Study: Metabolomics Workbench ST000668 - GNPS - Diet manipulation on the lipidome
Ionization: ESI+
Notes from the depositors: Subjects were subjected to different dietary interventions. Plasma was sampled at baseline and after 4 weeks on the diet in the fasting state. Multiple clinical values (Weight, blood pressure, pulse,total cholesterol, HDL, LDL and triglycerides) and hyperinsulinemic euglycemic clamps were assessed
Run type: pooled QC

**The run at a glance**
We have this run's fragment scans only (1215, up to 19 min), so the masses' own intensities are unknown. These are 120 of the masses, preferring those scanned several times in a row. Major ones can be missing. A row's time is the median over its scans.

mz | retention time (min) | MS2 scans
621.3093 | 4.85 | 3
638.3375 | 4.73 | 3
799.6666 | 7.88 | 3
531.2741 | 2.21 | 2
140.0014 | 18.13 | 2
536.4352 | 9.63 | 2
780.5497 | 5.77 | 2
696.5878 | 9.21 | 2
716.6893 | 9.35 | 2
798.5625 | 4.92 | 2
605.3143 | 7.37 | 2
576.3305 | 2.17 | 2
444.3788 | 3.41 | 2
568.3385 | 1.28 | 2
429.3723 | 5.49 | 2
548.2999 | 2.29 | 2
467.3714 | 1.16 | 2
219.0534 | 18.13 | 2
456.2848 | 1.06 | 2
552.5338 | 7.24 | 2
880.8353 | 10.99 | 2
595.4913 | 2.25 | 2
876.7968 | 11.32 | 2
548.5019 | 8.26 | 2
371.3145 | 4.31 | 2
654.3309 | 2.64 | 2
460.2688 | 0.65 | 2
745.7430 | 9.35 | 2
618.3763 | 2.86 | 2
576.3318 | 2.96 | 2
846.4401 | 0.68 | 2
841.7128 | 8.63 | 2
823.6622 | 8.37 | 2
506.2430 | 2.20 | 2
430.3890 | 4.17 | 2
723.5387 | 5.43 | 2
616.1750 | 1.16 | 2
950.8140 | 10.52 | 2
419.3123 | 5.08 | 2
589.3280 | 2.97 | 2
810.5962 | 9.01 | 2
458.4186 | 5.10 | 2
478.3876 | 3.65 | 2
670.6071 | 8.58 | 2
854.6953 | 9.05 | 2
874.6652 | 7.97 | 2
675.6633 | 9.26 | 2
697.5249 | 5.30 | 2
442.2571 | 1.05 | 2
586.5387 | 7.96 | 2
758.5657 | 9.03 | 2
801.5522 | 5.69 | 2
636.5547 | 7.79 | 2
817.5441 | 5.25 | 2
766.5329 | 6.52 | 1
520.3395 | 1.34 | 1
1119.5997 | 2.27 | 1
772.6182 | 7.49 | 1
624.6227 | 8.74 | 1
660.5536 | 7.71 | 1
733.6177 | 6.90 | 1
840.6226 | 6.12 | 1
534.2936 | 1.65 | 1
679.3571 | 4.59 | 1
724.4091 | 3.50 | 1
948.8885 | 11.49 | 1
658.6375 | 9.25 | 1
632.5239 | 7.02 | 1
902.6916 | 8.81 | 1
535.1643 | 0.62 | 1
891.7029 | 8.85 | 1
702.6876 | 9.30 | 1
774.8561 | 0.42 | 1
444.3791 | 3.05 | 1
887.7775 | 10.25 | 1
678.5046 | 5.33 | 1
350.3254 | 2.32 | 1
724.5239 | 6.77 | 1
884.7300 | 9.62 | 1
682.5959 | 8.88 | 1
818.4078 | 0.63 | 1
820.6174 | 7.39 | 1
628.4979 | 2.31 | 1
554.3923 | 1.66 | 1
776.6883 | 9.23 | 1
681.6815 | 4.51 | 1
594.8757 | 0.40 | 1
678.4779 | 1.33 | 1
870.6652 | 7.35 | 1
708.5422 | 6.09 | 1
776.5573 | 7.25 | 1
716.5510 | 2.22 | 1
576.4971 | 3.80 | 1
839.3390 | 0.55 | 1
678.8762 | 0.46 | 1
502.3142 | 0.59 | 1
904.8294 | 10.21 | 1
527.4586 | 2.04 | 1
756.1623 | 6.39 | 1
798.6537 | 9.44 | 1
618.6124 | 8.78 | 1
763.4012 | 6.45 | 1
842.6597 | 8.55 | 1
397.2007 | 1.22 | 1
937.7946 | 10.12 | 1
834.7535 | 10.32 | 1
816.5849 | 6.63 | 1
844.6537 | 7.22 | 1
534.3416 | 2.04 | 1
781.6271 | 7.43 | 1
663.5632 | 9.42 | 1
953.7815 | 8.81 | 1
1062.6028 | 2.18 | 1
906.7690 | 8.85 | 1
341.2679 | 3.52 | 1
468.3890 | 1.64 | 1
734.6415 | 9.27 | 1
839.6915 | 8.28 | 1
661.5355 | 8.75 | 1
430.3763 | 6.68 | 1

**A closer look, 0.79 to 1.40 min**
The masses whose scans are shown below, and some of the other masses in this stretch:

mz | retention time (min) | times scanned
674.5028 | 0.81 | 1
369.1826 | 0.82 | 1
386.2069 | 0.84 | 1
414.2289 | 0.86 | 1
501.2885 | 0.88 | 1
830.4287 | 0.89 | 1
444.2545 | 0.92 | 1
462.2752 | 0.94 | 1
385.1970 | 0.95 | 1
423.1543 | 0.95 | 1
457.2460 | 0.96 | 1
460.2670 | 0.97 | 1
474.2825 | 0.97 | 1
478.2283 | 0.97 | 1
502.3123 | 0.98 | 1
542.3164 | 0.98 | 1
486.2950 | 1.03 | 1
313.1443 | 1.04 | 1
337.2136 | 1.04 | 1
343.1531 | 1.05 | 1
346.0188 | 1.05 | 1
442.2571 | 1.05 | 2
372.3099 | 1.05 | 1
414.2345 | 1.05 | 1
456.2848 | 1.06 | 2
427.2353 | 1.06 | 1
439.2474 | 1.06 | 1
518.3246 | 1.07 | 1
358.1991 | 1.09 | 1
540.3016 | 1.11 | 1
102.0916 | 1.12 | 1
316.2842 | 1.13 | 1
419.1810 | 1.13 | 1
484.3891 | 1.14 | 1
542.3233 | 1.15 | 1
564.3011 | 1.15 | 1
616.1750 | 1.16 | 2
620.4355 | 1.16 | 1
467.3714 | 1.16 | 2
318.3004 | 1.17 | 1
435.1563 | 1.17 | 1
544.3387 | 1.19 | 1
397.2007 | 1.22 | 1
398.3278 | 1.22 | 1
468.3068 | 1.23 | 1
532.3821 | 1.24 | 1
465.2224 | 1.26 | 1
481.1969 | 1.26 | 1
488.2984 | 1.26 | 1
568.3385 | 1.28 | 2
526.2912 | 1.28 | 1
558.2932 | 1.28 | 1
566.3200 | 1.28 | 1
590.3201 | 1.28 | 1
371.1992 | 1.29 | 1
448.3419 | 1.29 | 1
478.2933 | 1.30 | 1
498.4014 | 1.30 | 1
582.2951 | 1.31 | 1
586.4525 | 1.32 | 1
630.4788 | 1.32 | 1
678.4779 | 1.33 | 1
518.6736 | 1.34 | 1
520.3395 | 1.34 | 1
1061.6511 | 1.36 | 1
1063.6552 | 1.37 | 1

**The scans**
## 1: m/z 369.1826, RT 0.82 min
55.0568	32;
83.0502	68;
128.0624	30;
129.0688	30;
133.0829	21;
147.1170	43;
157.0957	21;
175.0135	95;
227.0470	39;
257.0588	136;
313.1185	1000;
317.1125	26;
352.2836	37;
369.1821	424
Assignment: Best ion formula, uncertain: C21H25N2O4+.
Peak assignments: m/z 369.1821 C21H25N2O4+ (precursor); m/z 313.1185 C17H17N2O4+ loss of C4H8; m/z 147.1170 C11H15+; m/z 83.0502 C5H7O+

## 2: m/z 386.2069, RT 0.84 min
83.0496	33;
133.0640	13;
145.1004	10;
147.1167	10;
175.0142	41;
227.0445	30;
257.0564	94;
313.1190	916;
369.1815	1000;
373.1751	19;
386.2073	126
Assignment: Best ion formula, uncertain: C19H33NO5P+.
Peak assignments: m/z 386.2073 C19H33NO5P+ (precursor); m/z 369.1815 C19H30O5P+ loss of NH3; m/z 313.1190 C15H22O5P+ loss of C4H11N; m/z 257.0564 C11H14O5P+; m/z 175.0142 C6H8O4P+

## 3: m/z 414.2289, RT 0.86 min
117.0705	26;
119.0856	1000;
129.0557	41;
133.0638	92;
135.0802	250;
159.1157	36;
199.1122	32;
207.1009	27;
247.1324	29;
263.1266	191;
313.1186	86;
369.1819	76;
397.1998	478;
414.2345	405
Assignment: C24H32NO5+; most likely C24H28O5 as [M+NH4]+. No structure assigned.
Peak assignments: m/z 397.1998 C24H29O5+ loss of NH3; m/z 263.1266 C15H19O4+; m/z 135.0802 C9H11O+; m/z 133.0638 C9H9O+; m/z 129.0557 C6H9O3+; m/z 119.0856 C9H11+

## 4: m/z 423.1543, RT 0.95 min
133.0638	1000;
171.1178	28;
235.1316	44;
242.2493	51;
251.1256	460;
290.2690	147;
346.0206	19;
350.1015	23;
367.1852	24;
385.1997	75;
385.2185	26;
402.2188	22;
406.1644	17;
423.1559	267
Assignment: Formula candidates: C23H23N2O6+ 0.15.

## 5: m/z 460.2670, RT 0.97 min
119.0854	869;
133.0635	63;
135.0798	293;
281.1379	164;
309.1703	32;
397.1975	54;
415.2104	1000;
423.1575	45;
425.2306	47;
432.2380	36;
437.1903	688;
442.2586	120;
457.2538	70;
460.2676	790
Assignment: Precursor loses H2O to 442.2586, C2H7N to 415.2104.

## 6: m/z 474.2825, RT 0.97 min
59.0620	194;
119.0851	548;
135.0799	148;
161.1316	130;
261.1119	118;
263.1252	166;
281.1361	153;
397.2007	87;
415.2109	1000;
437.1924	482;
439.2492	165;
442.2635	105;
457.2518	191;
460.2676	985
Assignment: Precursor loses H2O + NH3 to 439.2492, C3H9N to 415.2109.

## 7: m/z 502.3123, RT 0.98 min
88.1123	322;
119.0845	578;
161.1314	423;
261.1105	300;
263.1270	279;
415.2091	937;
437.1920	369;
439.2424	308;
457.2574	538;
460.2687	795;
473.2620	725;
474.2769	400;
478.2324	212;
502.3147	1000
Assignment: Best ion formula, uncertain: C29H44NO6+.
Peak assignments: m/z 502.3147 C29H44NO6+ (precursor); m/z 460.2687 C26H38NO6+ loss of C3H6; m/z 457.2574 C27H37O6+ loss of C2H7N; m/z 415.2091 C24H31O6+ loss of C5H13N; m/z 263.1270 C15H19O4+; m/z 261.1105 C15H17O4+; m/z 161.1314 C12H17+; m/z 119.0845 C9H11+; m/z 88.1123 C5H14N+

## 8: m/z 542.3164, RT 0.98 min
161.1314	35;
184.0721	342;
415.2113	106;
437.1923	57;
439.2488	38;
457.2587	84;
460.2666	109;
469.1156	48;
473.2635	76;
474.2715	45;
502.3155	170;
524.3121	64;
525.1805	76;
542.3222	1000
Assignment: Best ion formula, uncertain: C26H50NNaO7P+. A better scan would help confirm this.
Peak assignments: m/z 542.3222 C26H50NNaO7P+ (precursor); m/z 524.3121 C26H48NNaO6P+ loss of H2O

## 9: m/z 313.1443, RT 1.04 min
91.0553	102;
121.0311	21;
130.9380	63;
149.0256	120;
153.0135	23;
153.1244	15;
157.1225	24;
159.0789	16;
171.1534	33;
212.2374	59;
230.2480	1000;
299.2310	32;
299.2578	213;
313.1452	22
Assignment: The ion is C19H21O4+. A better scan would help confirm this. Some main peaks are unassigned, so the spectrum may be mixed.

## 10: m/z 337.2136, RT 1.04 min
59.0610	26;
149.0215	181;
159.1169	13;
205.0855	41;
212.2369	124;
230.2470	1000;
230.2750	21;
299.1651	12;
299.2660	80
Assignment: Best ion formula, uncertain: C21H30NaO2+. This ion alone may not settle the call. Some main peaks are unassigned, so the spectrum may be mixed.

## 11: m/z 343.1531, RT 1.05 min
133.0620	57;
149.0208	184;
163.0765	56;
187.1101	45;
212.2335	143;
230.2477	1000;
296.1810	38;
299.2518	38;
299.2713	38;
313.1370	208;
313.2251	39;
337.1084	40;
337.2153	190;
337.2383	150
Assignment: Best ion formula, uncertain: C20H23O5+. A better scan would help confirm this. Some main peaks are unassigned, so the spectrum may be mixed.

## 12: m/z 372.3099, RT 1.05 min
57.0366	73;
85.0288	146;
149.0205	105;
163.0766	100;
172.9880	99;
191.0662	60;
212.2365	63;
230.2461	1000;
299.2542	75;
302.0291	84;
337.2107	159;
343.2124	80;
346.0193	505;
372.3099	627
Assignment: Best ion formula, uncertain: C21H42NO4+. A better scan would help confirm this.
Peak assignments: m/z 372.3099 C21H42NO4+ (precursor); m/z 230.2461 C14H32NO+; m/z 212.2365 C14H30N+; m/z 163.0766 C10H11O2+; m/z 85.0288 C4H5O2+

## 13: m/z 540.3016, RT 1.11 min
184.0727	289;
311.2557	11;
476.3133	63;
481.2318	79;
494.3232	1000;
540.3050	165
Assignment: Best ion formula, uncertain: C26H48NNaO7P+. This ion alone may not settle the call.

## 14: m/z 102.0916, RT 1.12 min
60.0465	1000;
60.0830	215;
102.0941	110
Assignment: Best ion formula, uncertain: C5H12NO+. Some main peaks are unassigned, so the spectrum may be mixed.

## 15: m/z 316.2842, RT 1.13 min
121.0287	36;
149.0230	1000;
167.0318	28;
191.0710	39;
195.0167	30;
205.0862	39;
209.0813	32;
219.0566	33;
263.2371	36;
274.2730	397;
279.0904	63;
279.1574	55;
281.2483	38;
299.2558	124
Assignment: The ion is C18H38NO3+.

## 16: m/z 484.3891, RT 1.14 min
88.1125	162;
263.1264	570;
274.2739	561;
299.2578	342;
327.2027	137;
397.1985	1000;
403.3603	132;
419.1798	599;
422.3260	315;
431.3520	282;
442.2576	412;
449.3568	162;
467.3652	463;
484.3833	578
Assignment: Precursor loses NH3 to 467.3652. Small ions: 88.1125 C5H14N+.

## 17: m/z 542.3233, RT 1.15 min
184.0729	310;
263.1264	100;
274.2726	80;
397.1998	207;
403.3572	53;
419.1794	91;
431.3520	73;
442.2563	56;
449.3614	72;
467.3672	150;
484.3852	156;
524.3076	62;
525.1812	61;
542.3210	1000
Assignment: A weak lead: LPC 20:5, C28H48NO7P, [M+H]+.
Peak assignments: m/z 542.3210 C28H49NO7P+ (precursor); m/z 449.3614 C28H49O4+ loss of NO3P; m/z 403.3572 C27H47O2+; m/z 274.2726 C16H36NO2+; m/z 263.1264 C15H19O4+; m/z 184.0729 C5H15NO4P+

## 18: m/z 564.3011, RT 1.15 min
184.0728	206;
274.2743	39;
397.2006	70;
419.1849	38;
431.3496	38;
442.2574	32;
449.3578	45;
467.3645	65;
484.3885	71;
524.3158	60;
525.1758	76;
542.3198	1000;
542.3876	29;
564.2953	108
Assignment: Comes out with scan 17, and together they fit one molecule, C28H48NO7P, as [M+H]+ there and [M+Na]+ here. The ion is then C28H48NNaO7P+.

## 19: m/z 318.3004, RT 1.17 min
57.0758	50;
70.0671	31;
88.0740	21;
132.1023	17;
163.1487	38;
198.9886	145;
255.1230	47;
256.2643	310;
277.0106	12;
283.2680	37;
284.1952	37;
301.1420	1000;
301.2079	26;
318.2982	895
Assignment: The ion is C18H40NO3+. A better scan would help confirm this.

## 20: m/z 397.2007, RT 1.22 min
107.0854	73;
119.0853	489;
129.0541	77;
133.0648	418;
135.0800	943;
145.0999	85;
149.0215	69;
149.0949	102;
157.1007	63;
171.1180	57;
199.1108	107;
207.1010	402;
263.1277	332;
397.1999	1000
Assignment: Best ion formula, uncertain: C24H29O5+.
Candidates for C24H30O6 [M+H-H2O]+, with the chance of each: Dimethyldibenzylidene sorbitol, Cc1ccc(C2OC3COC(c4ccc(C)c(C)c4)OC3C(C(O)CO)O2)cc1C: 0.10; Cc1cc(C)cc(C2OC3COC(c4cc(C)cc(C)c4)OC3C(C(O)CO)O2)c1: 0.03; other: 0.87
Peak assignments: m/z 397.1999 C24H29O5+ (precursor); m/z 263.1277 C15H19O4+; m/z 207.1010 C12H15O3+; m/z 199.1108 C14H15O+; m/z 171.1180 C13H15+; m/z 157.1007 C12H13+; m/z 149.0949 C10H13O+; m/z 145.0999 C11H13+; m/z 135.0800 C9H11O+; m/z 133.0648 C9H9O+; m/z 129.0541 C6H9O3+; m/z 119.0853 C9H11+; m/z 107.0854 C8H11+

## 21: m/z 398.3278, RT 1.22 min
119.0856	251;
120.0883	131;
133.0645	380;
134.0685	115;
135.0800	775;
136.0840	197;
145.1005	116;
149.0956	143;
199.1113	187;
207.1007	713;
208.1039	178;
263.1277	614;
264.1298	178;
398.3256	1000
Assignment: Best ion formula, uncertain: C23H44NO4+.
Peak assignments: m/z 398.3256 C23H44NO4+ (precursor); m/z 207.1007 C12H15O3+; m/z 199.1113 C14H15O+; m/z 149.0956 C10H13O+; m/z 145.1005 C11H13+; m/z 135.0800 C9H11O+; m/z 133.0645 C9H9O+; m/z 119.0856 C9H11+

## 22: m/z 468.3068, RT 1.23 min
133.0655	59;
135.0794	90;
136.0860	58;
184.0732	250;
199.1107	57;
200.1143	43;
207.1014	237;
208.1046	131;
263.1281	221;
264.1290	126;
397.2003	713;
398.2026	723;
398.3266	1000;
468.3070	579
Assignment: The ion is C22H47NO7P+.

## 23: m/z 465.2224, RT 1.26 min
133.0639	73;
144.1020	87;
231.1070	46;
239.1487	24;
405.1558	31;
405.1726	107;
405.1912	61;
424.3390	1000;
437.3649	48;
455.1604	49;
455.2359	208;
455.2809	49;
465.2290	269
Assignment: The ion is C26H34NaO6+. This ion alone may not settle the call. Some main peaks are unassigned, so the spectrum may be mixed.

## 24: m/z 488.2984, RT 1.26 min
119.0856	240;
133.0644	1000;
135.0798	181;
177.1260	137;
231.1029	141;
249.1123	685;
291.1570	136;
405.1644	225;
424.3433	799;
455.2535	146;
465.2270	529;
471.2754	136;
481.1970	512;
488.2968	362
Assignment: Best ion formula, uncertain: C28H42NO6+.
Peak assignments: m/z 488.2968 C28H42NO6+ (precursor); m/z 471.2754 C28H39O6+ loss of NH3; m/z 291.1570 C17H23O4+; m/z 249.1123 C14H17O4+; m/z 231.1029 C14H15O3+; m/z 177.1260 C12H17O+; m/z 135.0798 C9H11O+; m/z 133.0644 C9H9O+; m/z 119.0856 C9H11+

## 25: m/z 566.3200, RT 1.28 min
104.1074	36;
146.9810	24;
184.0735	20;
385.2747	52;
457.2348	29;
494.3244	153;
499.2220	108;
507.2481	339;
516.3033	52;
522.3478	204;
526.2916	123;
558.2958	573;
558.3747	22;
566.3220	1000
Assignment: The ion is C28H50NNaO7P+.

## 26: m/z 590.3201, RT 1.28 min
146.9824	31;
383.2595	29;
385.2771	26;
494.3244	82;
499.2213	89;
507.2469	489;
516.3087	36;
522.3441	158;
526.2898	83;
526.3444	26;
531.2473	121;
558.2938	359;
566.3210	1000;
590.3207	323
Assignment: Best ion formula, uncertain: C30H50NNaO7P+. This ion alone may not settle the call.

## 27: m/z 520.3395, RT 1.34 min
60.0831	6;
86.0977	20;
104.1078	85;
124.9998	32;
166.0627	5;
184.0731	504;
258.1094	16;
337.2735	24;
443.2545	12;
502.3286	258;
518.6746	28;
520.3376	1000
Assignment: Lipid: LPC 18:2 (C26H50NO7P, [M+H]+).
Peak assignments: m/z 520.3376 C26H51NO7P+ (precursor); m/z 502.3286 C26H49NO6P+ loss of H2O; m/z 337.2735 C21H37O3+; m/z 184.0731 C5H15NO4P+; m/z 124.9998 C2H6O4P+; m/z 104.1078 C5H14NO+

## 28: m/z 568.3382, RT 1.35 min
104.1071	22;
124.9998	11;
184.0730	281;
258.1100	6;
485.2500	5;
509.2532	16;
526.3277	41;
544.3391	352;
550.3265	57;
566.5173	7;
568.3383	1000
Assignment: [M+H]+ of LPC 22:6, C30H50NO7P (rule-based lipid annotation). The chain is known only by its carbons and double bonds.
Peak assignments: m/z 568.3383 C30H51NO7P+ (precursor); m/z 550.3265 C30H49NO6P+ loss of H2O; m/z 526.3277 C28H49NO6P+ loss of C2H2O; m/z 184.0730 C5H15NO4P+; m/z 104.1071 C5H14NO+

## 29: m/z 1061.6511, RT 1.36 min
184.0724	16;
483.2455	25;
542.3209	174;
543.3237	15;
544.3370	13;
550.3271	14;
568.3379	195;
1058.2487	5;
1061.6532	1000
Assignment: Elutes with scan 27, and the two masses fit one molecule, C26H50NO7P, as [M+H]+ there and [2M+Na]+ here. So this ion is probably C52H100N2NaO14P2+.

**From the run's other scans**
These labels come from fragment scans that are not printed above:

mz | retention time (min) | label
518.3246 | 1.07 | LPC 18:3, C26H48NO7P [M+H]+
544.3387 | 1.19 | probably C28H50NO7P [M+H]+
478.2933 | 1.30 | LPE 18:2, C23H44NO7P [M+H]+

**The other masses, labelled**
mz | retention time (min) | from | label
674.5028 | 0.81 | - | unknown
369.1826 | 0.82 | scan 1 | tentatively C21H25N2O4+
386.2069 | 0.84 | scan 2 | tentatively C19H33NO5P+
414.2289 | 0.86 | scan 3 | probably C24H28O5 [M+NH4]+
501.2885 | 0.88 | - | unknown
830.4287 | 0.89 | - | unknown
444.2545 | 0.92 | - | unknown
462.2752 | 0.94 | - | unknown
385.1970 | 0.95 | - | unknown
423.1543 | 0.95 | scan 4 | unknown
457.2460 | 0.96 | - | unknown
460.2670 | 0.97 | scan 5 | unknown
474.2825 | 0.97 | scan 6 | unknown
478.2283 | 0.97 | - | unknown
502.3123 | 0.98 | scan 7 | tentatively C29H44NO6+
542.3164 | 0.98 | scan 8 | tentatively C26H50NNaO7P+
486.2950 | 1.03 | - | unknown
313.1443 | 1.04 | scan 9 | probably C19H21O4+ (the spectrum may be mixed)
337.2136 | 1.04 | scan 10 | tentatively C21H30NaO2+ (the spectrum may be mixed)
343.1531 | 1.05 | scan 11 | tentatively C20H23O5+ (the spectrum may be mixed)
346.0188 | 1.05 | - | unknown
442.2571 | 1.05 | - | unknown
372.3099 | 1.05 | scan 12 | tentatively C21H42NO4+
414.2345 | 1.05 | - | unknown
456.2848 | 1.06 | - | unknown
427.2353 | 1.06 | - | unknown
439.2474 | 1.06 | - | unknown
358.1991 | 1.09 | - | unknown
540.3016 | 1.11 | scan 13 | tentatively C26H48NNaO7P+
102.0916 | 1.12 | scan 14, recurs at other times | tentatively C5H12NO+ (the spectrum may be mixed) (perhaps background, or a peak's tail)
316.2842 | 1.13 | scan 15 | probably C18H38NO3+
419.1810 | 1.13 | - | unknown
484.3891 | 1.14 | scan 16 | unknown
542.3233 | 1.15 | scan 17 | tentatively LPC 20:5, C28H48NO7P [M+H]+
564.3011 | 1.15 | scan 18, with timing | probably [M+Na]+ of the molecule that gives 542.3233 (tentatively LPC 20:5)
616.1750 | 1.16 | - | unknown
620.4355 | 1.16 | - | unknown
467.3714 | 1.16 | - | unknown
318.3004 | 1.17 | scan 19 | probably C18H40NO3+
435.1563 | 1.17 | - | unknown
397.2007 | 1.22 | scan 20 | tentatively C24H29O5+
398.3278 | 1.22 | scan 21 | tentatively C23H44NO4+
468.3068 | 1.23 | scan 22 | probably C22H47NO7P+
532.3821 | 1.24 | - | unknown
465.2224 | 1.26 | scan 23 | probably C26H34NaO6+ (the spectrum may be mixed)
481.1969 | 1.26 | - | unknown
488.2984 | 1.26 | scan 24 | tentatively C28H42NO6+
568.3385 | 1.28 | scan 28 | LPC 22:6, C30H50NO7P [M+H]+
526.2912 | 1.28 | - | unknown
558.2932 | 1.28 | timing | probably [M+K]+ of the molecule that gives 520.3395 (LPC 18:2)
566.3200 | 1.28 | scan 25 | probably C28H50NNaO7P+
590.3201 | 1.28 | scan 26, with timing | probably [M+Na]+ of the molecule that gives 568.3385 (LPC 22:6)
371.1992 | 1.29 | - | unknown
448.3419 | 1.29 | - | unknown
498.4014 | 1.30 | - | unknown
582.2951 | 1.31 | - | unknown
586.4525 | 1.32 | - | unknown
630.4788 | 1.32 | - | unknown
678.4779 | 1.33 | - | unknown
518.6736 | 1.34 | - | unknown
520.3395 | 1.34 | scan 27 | LPC 18:2, C26H50NO7P [M+H]+
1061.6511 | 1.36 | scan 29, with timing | probably [2M+Na]+ of the molecule that gives 520.3395 (LPC 18:2)
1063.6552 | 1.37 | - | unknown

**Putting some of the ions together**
- At 1.15 min, 2 masses probably come from one molecule, tentatively LPC 20:5 (C28H48NO7P): 542.3233 [M+H]+ and 564.3011 [M+Na]+.
- At 1.28 min, 2 masses probably come from one molecule, LPC 22:6 (C30H50NO7P): 568.3385 [M+H]+ and 590.3201 [M+Na]+.
- At 1.34 min, 3 masses probably come from one molecule, LPC 18:2 (C26H50NO7P): 520.3395 [M+H]+, 558.2932 [M+K]+ and 1061.6511 [2M+Na]+.